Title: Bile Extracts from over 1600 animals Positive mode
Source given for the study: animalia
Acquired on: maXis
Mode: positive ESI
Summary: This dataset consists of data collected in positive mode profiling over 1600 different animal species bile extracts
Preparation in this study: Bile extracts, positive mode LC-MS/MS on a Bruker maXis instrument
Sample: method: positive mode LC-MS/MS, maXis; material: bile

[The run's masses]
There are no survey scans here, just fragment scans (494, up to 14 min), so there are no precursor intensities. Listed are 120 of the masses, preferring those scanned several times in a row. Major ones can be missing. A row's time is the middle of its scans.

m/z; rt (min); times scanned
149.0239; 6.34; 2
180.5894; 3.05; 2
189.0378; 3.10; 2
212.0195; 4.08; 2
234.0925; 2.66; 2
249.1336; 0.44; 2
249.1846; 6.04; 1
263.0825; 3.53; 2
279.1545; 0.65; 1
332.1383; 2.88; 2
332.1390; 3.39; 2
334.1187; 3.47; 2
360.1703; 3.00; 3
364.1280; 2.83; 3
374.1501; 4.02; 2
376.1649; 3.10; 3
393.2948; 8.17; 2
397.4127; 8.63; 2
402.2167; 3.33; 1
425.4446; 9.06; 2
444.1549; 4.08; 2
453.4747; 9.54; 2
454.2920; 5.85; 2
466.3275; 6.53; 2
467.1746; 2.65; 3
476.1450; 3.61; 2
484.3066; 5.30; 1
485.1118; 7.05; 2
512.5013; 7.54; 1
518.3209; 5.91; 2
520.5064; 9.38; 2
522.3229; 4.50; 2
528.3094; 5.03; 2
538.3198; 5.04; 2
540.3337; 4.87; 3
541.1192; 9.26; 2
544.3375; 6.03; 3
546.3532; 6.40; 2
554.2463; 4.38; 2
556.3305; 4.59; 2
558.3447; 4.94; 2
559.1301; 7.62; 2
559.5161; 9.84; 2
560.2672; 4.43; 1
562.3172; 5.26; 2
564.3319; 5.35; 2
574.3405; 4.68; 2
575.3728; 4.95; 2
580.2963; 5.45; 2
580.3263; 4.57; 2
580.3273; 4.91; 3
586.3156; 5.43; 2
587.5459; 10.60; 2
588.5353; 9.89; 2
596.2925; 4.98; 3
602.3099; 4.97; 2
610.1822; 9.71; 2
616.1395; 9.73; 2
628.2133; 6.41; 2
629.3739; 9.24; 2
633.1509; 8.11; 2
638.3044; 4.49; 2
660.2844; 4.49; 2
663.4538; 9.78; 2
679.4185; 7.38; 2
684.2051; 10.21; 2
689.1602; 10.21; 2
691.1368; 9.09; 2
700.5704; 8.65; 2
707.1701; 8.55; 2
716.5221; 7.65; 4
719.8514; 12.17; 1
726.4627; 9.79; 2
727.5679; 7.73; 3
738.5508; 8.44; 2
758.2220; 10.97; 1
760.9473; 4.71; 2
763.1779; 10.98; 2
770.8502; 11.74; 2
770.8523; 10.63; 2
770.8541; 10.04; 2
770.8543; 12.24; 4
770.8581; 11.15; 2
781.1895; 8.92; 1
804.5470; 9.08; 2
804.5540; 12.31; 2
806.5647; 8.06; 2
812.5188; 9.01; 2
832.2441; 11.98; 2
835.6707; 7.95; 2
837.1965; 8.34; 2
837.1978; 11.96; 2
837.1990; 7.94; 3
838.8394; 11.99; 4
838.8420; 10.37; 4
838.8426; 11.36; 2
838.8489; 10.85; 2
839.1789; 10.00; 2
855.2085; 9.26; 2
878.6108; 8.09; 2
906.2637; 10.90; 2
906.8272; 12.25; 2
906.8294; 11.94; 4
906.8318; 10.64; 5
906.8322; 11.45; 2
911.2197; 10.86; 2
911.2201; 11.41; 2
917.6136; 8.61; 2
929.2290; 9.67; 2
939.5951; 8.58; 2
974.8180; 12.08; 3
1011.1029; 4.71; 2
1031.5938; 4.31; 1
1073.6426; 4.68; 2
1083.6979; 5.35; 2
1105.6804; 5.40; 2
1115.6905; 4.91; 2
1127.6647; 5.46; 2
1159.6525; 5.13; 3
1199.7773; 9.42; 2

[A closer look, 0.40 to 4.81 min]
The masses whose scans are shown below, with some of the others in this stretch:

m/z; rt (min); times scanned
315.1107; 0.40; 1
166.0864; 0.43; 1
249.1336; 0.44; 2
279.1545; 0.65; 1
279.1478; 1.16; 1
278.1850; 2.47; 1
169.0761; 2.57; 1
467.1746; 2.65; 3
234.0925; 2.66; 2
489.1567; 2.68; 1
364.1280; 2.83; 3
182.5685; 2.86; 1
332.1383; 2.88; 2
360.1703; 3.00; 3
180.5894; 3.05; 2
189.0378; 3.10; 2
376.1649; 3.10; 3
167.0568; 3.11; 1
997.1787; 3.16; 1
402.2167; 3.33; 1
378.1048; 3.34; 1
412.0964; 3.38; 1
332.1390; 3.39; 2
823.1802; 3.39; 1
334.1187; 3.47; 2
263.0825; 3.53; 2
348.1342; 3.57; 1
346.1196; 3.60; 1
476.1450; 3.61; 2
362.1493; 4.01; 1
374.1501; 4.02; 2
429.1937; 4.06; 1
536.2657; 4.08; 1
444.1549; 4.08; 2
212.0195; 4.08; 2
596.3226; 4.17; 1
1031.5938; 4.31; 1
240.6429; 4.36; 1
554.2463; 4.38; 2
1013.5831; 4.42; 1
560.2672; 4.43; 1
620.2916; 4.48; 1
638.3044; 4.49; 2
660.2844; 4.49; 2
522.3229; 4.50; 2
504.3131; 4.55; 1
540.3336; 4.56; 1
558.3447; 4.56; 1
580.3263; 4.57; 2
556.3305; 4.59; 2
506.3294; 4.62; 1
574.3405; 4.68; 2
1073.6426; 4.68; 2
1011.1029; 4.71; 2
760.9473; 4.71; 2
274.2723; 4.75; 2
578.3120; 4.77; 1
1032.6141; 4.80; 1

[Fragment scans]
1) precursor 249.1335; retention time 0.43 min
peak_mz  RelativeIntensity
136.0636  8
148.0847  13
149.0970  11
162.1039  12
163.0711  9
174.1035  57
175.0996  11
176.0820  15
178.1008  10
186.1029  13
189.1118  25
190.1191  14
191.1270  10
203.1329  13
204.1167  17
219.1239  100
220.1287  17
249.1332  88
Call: Losses from the precursor: CH2O to 219.1239, C2H4O2 to 189.1118, C2H5NO2 to 174.1035. Ranked ion formulas (unconfirmed): C12H17N4O2+ 0.27.

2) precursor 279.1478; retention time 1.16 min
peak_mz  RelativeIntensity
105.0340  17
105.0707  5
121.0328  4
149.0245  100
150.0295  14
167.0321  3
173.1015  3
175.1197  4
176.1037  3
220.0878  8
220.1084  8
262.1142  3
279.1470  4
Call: Ranked ion formulas (unconfirmed): C10H23N4O3S+ 0.09.

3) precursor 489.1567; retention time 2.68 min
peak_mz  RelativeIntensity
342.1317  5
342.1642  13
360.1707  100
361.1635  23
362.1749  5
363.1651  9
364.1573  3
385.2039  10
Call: Best ion formula, uncertain: C21H27FN4NaO5S+. Another ion of the same compound would help confirm this.

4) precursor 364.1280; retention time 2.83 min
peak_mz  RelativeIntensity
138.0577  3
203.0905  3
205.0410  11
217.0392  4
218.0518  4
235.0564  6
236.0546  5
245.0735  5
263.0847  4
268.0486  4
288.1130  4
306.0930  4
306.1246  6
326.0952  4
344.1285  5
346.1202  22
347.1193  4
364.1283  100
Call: C17H19FN3O5+; most likely C17H18FN3O5 as [M+H]+. No structure assigned. Class: Quinolines and derivatives. A better scan would help confirm this.
Peak assignments:
  364.1283 C17H19FN3O5+ precursor
  346.1202 C17H17FN3O4+ (H2O lost)
  306.1246 C15H17FN3O3+ (C2H2O2 lost)
  288.1130 C15H15FN3O2+ (C2H4O3 lost)
  245.0735 C13H10FN2O2+
  236.0546 C11H10NO5+
  235.0564 C16H8FO+
  205.0410 C10H6FN2O2+
  203.0905 C9H15O5+

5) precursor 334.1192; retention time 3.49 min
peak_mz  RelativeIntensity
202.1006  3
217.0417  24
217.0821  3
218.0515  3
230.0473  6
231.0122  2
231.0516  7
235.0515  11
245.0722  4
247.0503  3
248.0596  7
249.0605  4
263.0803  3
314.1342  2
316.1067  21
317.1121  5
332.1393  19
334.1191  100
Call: C16H17FN3O4+; most likely C16H16FN3O4 as [M+H]+. No structure assigned. Class: Quinolines and derivatives.
Structure candidates for C16H16FN3O4 [M+H]+, most likely first:
  17% O=CNCCNc1cc2c(cc1F)c(=O)c(C(=O)O)cn2C1CC1 (in silico)
  8% CC1COc2c(N3CC(N)C3)c(F)cc3c(=O)c(C(=O)O)cn1c23
  75% other
Peak assignments:
  334.1191 C16H17FN3O4+ precursor
  316.1067 C16H15FN3O3+ (H2O lost)
  248.0596 C15H7FN3+
  247.0503 C12H8FN2O3+ (C4H9NO lost)
  217.0417 C11H6FN2O2+
  202.1006 C13H13FN+

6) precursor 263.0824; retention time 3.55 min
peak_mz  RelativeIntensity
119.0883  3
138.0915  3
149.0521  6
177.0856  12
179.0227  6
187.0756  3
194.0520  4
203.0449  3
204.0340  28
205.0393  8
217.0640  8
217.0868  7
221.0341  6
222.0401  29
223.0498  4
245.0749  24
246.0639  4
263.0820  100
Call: Best ion formula, uncertain: C13H12FN2O3+.

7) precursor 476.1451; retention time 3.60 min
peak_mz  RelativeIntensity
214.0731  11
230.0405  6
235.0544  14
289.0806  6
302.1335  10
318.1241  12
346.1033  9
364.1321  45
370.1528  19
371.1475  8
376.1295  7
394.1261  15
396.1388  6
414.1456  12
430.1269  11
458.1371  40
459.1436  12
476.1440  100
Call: Losses from the precursor: H2O to 458.1371. Ranked ion formulas (unconfirmed): C25H22N3O7+ 0.21.

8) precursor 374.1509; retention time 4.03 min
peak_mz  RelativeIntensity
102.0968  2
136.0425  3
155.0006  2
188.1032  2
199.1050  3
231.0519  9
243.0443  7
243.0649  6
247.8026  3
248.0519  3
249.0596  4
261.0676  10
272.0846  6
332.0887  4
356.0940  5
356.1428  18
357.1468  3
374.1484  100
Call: Losses from the precursor: H2O to 356.1428. Ranked ion formulas (unconfirmed): C19H21FN3O4+ 0.67. If right, neutral C19H20FN3O4, [M+H]+. Under C19H21FN3O4+: fragment formulas: 356.1428 C19H19FN3O3+, 272.0846 C14H11FN3O2+, 243.0649 C14H11O4+, 243.0443 C14H8FO3+, 188.1032 C7H14N3O3+.

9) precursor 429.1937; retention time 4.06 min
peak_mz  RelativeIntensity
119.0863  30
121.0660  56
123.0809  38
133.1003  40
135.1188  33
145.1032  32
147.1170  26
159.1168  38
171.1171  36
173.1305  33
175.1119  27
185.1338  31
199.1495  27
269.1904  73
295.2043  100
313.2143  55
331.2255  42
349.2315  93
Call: C21H33O7S+; most likely C21H32O7S as [M+H]+. No structure assigned. Class: Steroids and steroid derivatives.
Structure candidates for C21H32O7S [M+H]+, most likely first:
  11% CC12CCC(=O)C=C1CCC1C2C(O)CC2(C)C(C(CO)OS(=O)(=O)O)CCC12 (in silico)
  4% CC12CCC(=O)C=C1CCC1C2C(O)CC2(C)C(C(O)COS(=O)(=O)O)CCC12 (in silico)
  85% other
Peak assignments:
  331.2255 C21H31O3+ (H2O4S lost)
  175.1119 C12H15O+
  171.1171 C13H15+
  159.1168 C12H15+
  147.1170 C11H15+
  145.1032 C8H17S+
  133.1003 C10H13+
  123.0809 C8H11O+
  121.0660 C8H9O+
  119.0863 C9H11+

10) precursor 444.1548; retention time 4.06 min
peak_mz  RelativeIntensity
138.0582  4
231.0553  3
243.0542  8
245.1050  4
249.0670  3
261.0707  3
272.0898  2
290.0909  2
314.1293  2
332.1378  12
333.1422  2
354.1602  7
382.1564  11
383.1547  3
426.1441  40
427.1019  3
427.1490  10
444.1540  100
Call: Best ion formula, uncertain: C25H22N3O5+.
Peak assignments:
  444.1540 C25H22N3O5+ precursor
  426.1441 C25H20N3O4+ (H2O lost)
  382.1564 C24H20N3O2+ (CH2O3 lost)
  354.1602 C23H20N3O+ (C2H2O4 lost)
  332.1378 C20H18N3O2+
  314.1293 C20H16N3O+
  290.0909 C17H12N3O2+
  272.0898 C15H14NO4+
  245.1050 C17H13N2+

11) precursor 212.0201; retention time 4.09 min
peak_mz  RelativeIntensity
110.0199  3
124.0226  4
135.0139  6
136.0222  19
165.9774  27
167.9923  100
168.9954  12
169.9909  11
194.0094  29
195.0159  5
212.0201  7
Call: [M+H]+ of C9H9NOS2, probably 2-(1,3-benzothiazol-2-ylsulfanyl)ethanol, OCCSc1nc2ccccc2s1. Class: Benzothiazoles.
Structure candidates for C9H9NOS2 [M+H]+, most likely first:
  72% 2-(1,3-benzothiazol-2-ylsulfanyl)ethanol, OCCSc1nc2ccccc2s1
  3% 1-(1,3-benzothiazol-2-ylsulfanyl)ethanol, CC(O)Sc1nc2ccccc2s1
  3% 2-(2,1-benzothiazol-3-ylsulfanyl)ethanol, OCCSc1snc2ccccc12
  22% other
Peak assignments:
  212.0201 C9H10NOS2+ precursor
  194.0094 C9H8NS2+ (H2O lost)
  167.9923 C7H6NS2+ (C2H4O lost)
  165.9774 C7H4NS2+ (C2H6O lost)
  136.0222 C7H6NS+ (C2H4OS lost)
  124.0226 C6H6NS+ (C3H4OS lost)

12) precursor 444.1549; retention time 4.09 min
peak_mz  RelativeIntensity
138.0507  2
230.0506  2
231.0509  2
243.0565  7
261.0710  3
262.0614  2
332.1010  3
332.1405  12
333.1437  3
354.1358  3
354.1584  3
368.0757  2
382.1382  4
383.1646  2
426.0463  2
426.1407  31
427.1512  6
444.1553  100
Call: Ranked ion formulas (unconfirmed): C25H22N3O5+ 0.56. Under C25H22N3O5+: fragments: 426.1407 C25H20N3O4+, 354.1584 C23H20N3O+, 332.1405 C20H18N3O2+, 332.1010 C19H14N3O3+, 262.0614 C15H8N3O2+.

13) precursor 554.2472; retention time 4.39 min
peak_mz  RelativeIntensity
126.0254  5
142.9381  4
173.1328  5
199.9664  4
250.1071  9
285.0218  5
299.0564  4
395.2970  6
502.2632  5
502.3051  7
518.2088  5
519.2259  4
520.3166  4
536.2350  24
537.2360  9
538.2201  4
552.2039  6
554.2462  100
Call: Losses from the precursor: H2O to 536.2350. Fragments with one fitting formula: 173.1328 C13H17+.

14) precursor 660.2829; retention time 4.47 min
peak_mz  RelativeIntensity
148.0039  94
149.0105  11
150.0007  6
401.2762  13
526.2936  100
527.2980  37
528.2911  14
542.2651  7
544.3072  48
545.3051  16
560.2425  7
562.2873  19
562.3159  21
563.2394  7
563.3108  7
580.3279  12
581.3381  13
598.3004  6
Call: Best ion formula, uncertain: C29H51NNaO10S2+. Class: Steroids and steroid derivatives.
Peak assignments:
  598.3004 C28H49NNaO9S+ (CH2OS lost)
  580.3279 C29H51NNaO7S+ (SO3 lost)
  562.3159 C29H49NNaO6S+ (H2O4S lost)

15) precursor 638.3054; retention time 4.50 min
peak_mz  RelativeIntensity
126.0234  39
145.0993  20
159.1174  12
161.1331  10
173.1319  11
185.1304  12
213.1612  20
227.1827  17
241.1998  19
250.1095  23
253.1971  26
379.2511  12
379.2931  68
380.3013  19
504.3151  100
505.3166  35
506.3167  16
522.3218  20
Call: Best ion formula, uncertain: C29H52NO10S2+. Another ion of the same compound would help confirm this.
Peak assignments:
  250.1095 C10H20NO4S+
  241.1998 C15H29S+
  227.1827 C14H27S+
  185.1304 C14H17+
  173.1319 C13H17+
  161.1331 C12H17+
  159.1174 C12H15+

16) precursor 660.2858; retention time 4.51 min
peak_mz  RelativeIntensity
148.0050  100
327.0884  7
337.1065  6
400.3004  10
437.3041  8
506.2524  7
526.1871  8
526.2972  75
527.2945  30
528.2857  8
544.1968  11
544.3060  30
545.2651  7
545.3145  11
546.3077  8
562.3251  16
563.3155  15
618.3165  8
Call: Best ion formula, uncertain: C29H51NNaO10S2+.
Peak assignments:
  563.3155 C29H48NaO9+ (H3NOS2 lost)
  544.1968 C23H39NNaO8S2+
  528.2857 C23H46NO10S+
  526.1871 C23H37NNaO7S2+

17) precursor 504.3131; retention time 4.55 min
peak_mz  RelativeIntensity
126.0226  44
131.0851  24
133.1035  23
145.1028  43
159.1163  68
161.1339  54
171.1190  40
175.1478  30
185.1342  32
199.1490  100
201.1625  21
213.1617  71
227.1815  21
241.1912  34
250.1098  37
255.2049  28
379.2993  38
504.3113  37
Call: Best ion formula, uncertain: C29H46NO4S+.
Peak assignments:
  504.3113 C29H46NO4S+ precursor
  250.1098 C10H20NO4S+
  227.1815 C14H27S+
  213.1617 C16H21+
  201.1625 C15H21+
  199.1490 C15H19+
  185.1342 C11H21S+
  175.1478 C13H19+
  171.1190 C10H19S+
  159.1163 C12H15+
  145.1028 C8H17S+
  133.1035 C7H17S+
  131.0851 C10H11+
  126.0226 C2H8NO3S+

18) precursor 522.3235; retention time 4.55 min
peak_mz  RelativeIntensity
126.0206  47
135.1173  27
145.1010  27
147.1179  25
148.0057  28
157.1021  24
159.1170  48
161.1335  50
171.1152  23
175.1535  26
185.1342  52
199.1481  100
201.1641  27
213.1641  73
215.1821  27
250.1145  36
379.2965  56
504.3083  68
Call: C29H48NO5S+; most likely C29H51NO7S as [M+H-2H2O]+. No structure assigned. Class: Steroids and steroid derivatives.
Peak assignments:
  379.2965 C27H39O+
  215.1821 C13H27S+
  213.1641 C16H21+
  201.1641 C15H21+
  199.1481 C15H19+
  185.1342 C11H21S+
  171.1152 C13H15+
  161.1335 C12H17+
  159.1170 C12H15+
  157.1021 C12H13+
  148.0057 C4H6NO3S+
  147.1179 C11H15+
  145.1010 C11H13+
  135.1173 C10H15+
  126.0206 C2H8NO3S+

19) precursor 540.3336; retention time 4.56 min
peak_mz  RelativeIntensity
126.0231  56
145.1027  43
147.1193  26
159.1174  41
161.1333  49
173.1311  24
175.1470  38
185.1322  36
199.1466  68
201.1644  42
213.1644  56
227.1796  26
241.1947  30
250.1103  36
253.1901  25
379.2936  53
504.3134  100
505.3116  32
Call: Appears at about the same time as scan 18, and together they fit one molecule, C29H51NO7S, as [M+H-2H2O]+ there and [M+H-H2O]+ here. So this ion is probably C29H50NO6S+.
Structure candidates for C29H51NO7S [M+H-H2O]+, most likely first:
  12% CC(CCCC(C)C1C(O)CC2C3C(O)CC4CC(O)CCC4(C)C3CCC21C)C(=O)NCCS(=O)(=O)O (in silico)
  4% CC(CCCC(C)C1CCC2C3C(O)CC4CC(O)CCC4(C)C3CC(O)C12C)C(=O)NCCS(=O)(=O)O
  84% other
Peak assignments:
  504.3134 C29H46NO4S+ (2 H2O lost)
  250.1103 C10H20NO4S+
  241.1947 C18H25+
  227.1796 C17H23+
  213.1644 C16H21+
  201.1644 C15H21+
  199.1466 C15H19+
  185.1322 C14H17+
  175.1470 C13H19+
  173.1311 C13H17+
  161.1333 C12H17+
  159.1174 C12H15+
  147.1193 C8H19S+
  126.0231 C2H8NO3S+

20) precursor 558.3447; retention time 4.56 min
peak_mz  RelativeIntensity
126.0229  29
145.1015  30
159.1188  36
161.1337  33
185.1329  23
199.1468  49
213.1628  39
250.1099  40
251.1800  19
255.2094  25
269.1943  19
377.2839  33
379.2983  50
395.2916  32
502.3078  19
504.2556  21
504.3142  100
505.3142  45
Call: Appears at about the same time as scan 18, and the two masses fit one molecule, C29H51NO7S, as [M+H-2H2O]+ there and [M+H]+ here. [M+H]+ of C29H51NO7S; a weak lead is CC(CCCC(C)C1CCC2C3C(O)CC4CC(O)CCC4(C)C3CC(O)C12C)C(=O)NCCS(=O)(=O)O or something close to it. Class: Steroids and steroid derivatives.
Structure candidates for C29H51NO7S [M+H]+, most likely first:
  44% CC(CCCC(C)C1CCC2C3C(O)CC4CC(O)CCC4(C)C3CC(O)C12C)C(=O)NCCS(=O)(=O)O
  56% other
Peak assignments:
  505.3142 C26H49O7S+ (C3H3N lost)
  504.3142 C29H46NO4S+ (3 H2O lost)
  395.2916 C27H39O2+
  379.2983 C27H39O+
  269.1943 C16H29OS+
  255.2094 C19H27+
  250.1099 C10H20NO4S+
  213.1628 C16H21+
  199.1468 C15H19+
  185.1329 C14H17+
  161.1337 C12H17+
  159.1188 C9H19S+
  145.1015 C11H13+
  126.0229 C2H8NO3S+

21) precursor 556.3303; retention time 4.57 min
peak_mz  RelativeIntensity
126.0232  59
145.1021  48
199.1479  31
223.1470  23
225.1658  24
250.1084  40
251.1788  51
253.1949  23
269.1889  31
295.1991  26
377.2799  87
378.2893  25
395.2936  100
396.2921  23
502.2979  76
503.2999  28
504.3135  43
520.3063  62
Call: Composition C29H50NO7S+; not identified further. Class: Steroids and steroid derivatives.
Peak assignments:
  520.3063 C29H46NO5S+ (2 H2O lost)
  502.2979 C29H44NO4S+ (3 H2O lost)
  377.2799 C27H37O+
  269.1889 C19H25O+
  253.1949 C19H25+
  251.1788 C19H23+
  225.1658 C14H25S+
  223.1470 C17H19+
  199.1479 C15H19+
  145.1021 C11H13+
  126.0232 C2H8NO3S+

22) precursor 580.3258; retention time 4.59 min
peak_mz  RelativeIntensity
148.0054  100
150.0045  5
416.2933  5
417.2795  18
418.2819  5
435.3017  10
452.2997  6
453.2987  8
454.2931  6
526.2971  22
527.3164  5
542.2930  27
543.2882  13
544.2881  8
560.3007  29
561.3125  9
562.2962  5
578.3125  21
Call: Elutes with scan 20, and together they fit one molecule, C29H51NO7S, as [M+H]+ there and [M+Na]+ here. That would make the ion C29H51NNaO7S+.
Structure candidates for C29H51NO7S [M+Na]+, most likely first:
  13% CC(CCCC(C)C1CCC2C3C(O)CC4CC(O)CCC4(C)C3CC(O)C12C)C(=O)NCCS(=O)(=O)O
  4% CC(CCCC(C)C1CCC2C3C(O)CC4CC(O)CC(O)C4(C)C3CCC12C)C(=O)NCCS(=O)(=O)O
  83% other
Peak assignments:
  150.0045 C3H4NO6+
  148.0054 C4H6NO3S+

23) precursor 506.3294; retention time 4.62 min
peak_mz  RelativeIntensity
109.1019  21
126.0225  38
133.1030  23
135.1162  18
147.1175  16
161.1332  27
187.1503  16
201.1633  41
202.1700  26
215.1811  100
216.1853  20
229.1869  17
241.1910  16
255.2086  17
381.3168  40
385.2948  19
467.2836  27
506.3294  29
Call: Best ion formula, uncertain: C29H48NO4S+.
Peak assignments:
  506.3294 C29H48NO4S+ precursor
  385.2948 C26H41S+
  255.2086 C19H27+
  201.1633 C15H21+
  187.1503 C11H23S+
  161.1332 C12H17+
  147.1175 C11H15+
  135.1162 C10H15+
  133.1030 C7H17S+
  126.0225 C2H8NO3S+
  109.1019 C8H13+

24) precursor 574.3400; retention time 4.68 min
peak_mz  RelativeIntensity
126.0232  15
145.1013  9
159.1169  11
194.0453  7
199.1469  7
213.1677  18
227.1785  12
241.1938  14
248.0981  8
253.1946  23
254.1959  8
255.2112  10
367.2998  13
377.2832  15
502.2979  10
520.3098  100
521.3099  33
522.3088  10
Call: [M+H]+ of C29H51NO8S; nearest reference OC1CC2C(C(O)CC3CC(O)CCC32C)C2CCC(C(C)CCC(O)C(C)C(=O)NCCS(=O)(=O)O)C12C, or a close isomer.
Peak assignments:
  522.3088 C25H48NO8S+ (C4H4 lost)
  521.3099 C26H49O8S+ (C3H3N lost)
  520.3098 C29H46NO5S+ (3 H2O lost)
  502.2979 C29H44NO4S+
  255.2112 C19H27+
  253.1946 C19H25+
  241.1938 C18H25+
  227.1785 C17H23+
  213.1677 C13H25S+
  199.1469 C15H19+
  159.1169 C12H15+
  145.1013 C11H13+
  126.0232 C2H8NO3S+

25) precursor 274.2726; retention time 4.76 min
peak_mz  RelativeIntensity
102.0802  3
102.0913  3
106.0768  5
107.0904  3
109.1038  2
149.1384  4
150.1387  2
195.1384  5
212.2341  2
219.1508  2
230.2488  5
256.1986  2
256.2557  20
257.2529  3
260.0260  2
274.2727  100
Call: Best ion formula, uncertain: C16H36NO2+. A better scan would help confirm this.

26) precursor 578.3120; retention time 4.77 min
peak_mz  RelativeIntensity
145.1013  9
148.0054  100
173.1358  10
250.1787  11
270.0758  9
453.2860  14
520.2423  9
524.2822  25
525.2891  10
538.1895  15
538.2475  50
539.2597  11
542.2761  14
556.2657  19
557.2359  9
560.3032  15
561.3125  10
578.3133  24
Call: C29H49NNaO7S+; most likely C29H49NO7S as [M+Na]+. No structure assigned. Class: Steroids and steroid derivatives. A better scan would help confirm this.
Structure candidates for C29H49NO7S [M+Na]+, most likely first:
  11% CC(=CCCC(C)C1CCC2C3C(O)CC4CC(O)CCC4(C)C3CC(O)C12C)C(=O)NCCS(=O)(=O)O (in silico)
  89% other
Peak assignments:
  578.3133 C29H49NNaO7S+ precursor
  560.3032 C29H47NNaO6S+ (H2O lost)
  173.1358 C10H21S+
  148.0054 C4H6NO3S+
  145.1013 C11H13+

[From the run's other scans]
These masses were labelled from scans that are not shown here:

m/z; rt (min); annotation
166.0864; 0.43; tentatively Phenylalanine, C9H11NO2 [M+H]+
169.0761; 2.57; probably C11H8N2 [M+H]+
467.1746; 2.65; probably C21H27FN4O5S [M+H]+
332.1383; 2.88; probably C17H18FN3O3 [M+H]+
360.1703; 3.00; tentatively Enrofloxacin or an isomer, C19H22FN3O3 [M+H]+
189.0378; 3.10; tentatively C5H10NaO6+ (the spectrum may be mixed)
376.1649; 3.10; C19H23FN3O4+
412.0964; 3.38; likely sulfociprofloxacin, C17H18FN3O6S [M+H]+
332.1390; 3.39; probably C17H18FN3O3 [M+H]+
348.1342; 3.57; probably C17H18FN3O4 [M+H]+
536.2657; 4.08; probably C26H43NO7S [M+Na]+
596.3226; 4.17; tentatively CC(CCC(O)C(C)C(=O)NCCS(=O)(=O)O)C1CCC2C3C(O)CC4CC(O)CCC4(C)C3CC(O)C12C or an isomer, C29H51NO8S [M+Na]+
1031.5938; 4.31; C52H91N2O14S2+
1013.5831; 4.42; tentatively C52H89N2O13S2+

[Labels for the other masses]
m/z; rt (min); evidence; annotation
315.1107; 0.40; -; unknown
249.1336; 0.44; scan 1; unknown
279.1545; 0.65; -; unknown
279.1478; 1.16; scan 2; unknown
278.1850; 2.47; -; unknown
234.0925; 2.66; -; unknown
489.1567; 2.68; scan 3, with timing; probably [M+Na]+ of the molecule that gives 467.1746 (C21H27FN4O5S)
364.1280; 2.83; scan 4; probably C17H18FN3O5 [M+H]+
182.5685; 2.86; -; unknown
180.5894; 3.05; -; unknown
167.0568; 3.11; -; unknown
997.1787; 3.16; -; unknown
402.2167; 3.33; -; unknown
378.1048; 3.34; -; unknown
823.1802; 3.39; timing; probably [2M+H]+ of the molecule that gives 412.0964 (likely sulfociprofloxacin)
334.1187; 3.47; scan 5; probably C16H16FN3O4 [M+H]+
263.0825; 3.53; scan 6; tentatively C13H12FN2O3+
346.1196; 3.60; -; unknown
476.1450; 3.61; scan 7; unknown
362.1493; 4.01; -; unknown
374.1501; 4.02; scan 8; unknown
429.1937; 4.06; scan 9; probably C21H32O7S [M+H]+
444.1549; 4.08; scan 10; tentatively C25H22N3O5+
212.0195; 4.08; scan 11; likely 2-(1,3-benzothiazol-2-ylsulfanyl)ethanol, C9H9NOS2 [M+H]+, usually a lab contaminant
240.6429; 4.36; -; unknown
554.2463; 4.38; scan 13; unknown
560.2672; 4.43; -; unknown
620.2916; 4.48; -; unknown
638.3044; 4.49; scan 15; tentatively C29H52NO10S2+
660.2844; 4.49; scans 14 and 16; tentatively C29H51NNaO10S2+
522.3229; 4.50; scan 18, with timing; probably [M+H-2H2O]+ of the molecule that gives 558.3447 (C29H51NO7S)
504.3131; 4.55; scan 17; tentatively C29H46NO4S+
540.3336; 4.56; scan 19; probably C29H51NO7S [M+H-H2O]+
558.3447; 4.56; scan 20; tentatively CC(CCCC(C)C1CCC2C3C(O)CC4CC(O)CCC4(C)C3CC(O)C12C)C(=O)NCCS(=O)(=O)O or an isomer, C29H51NO7S [M+H]+
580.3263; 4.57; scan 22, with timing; probably [M+Na]+ of the molecule that gives 558.3447 (C29H51NO7S)
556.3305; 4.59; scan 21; C29H50NO7S+
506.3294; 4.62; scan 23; tentatively C29H48NO4S+
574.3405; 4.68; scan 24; tentatively CC(CCC(O)C(C)C(=O)NCCS(=O)(=O)O)C1CCC2C3C(O)CC4CC(O)CCC4(C)C3CC(O)C12C or an isomer, C29H51NO8S [M+H]+
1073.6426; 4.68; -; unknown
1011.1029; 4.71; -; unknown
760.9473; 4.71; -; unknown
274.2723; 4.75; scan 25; tentatively C16H36NO2+
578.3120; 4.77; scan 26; probably C29H49NO7S [M+Na]+
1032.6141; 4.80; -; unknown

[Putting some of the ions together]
- At 2.65 min, 2 masses probably come from one molecule, C21H27FN4O5S: 467.1746 [M+H]+ and 489.1567 [M+Na]+.
- At 3.38 min, 2 masses probably come from one molecule, likely sulfociprofloxacin (C17H18FN3O6S): 412.0964 [M+H]+ and 823.1802 [2M+H]+.
- At 4.56 min, 3 masses probably come from one molecule, tentatively CC(CCCC(C)C1CCC2C3C(O)CC4CC(O)CCC4(C)C3CC(O)C12C)C(=O)NCCS(=O)(=O)O or an isomer (C29H51NO7S): 558.3447 [M+H]+, 580.3263 [M+Na]+ and 522.3229 [M+H-2H2O]+.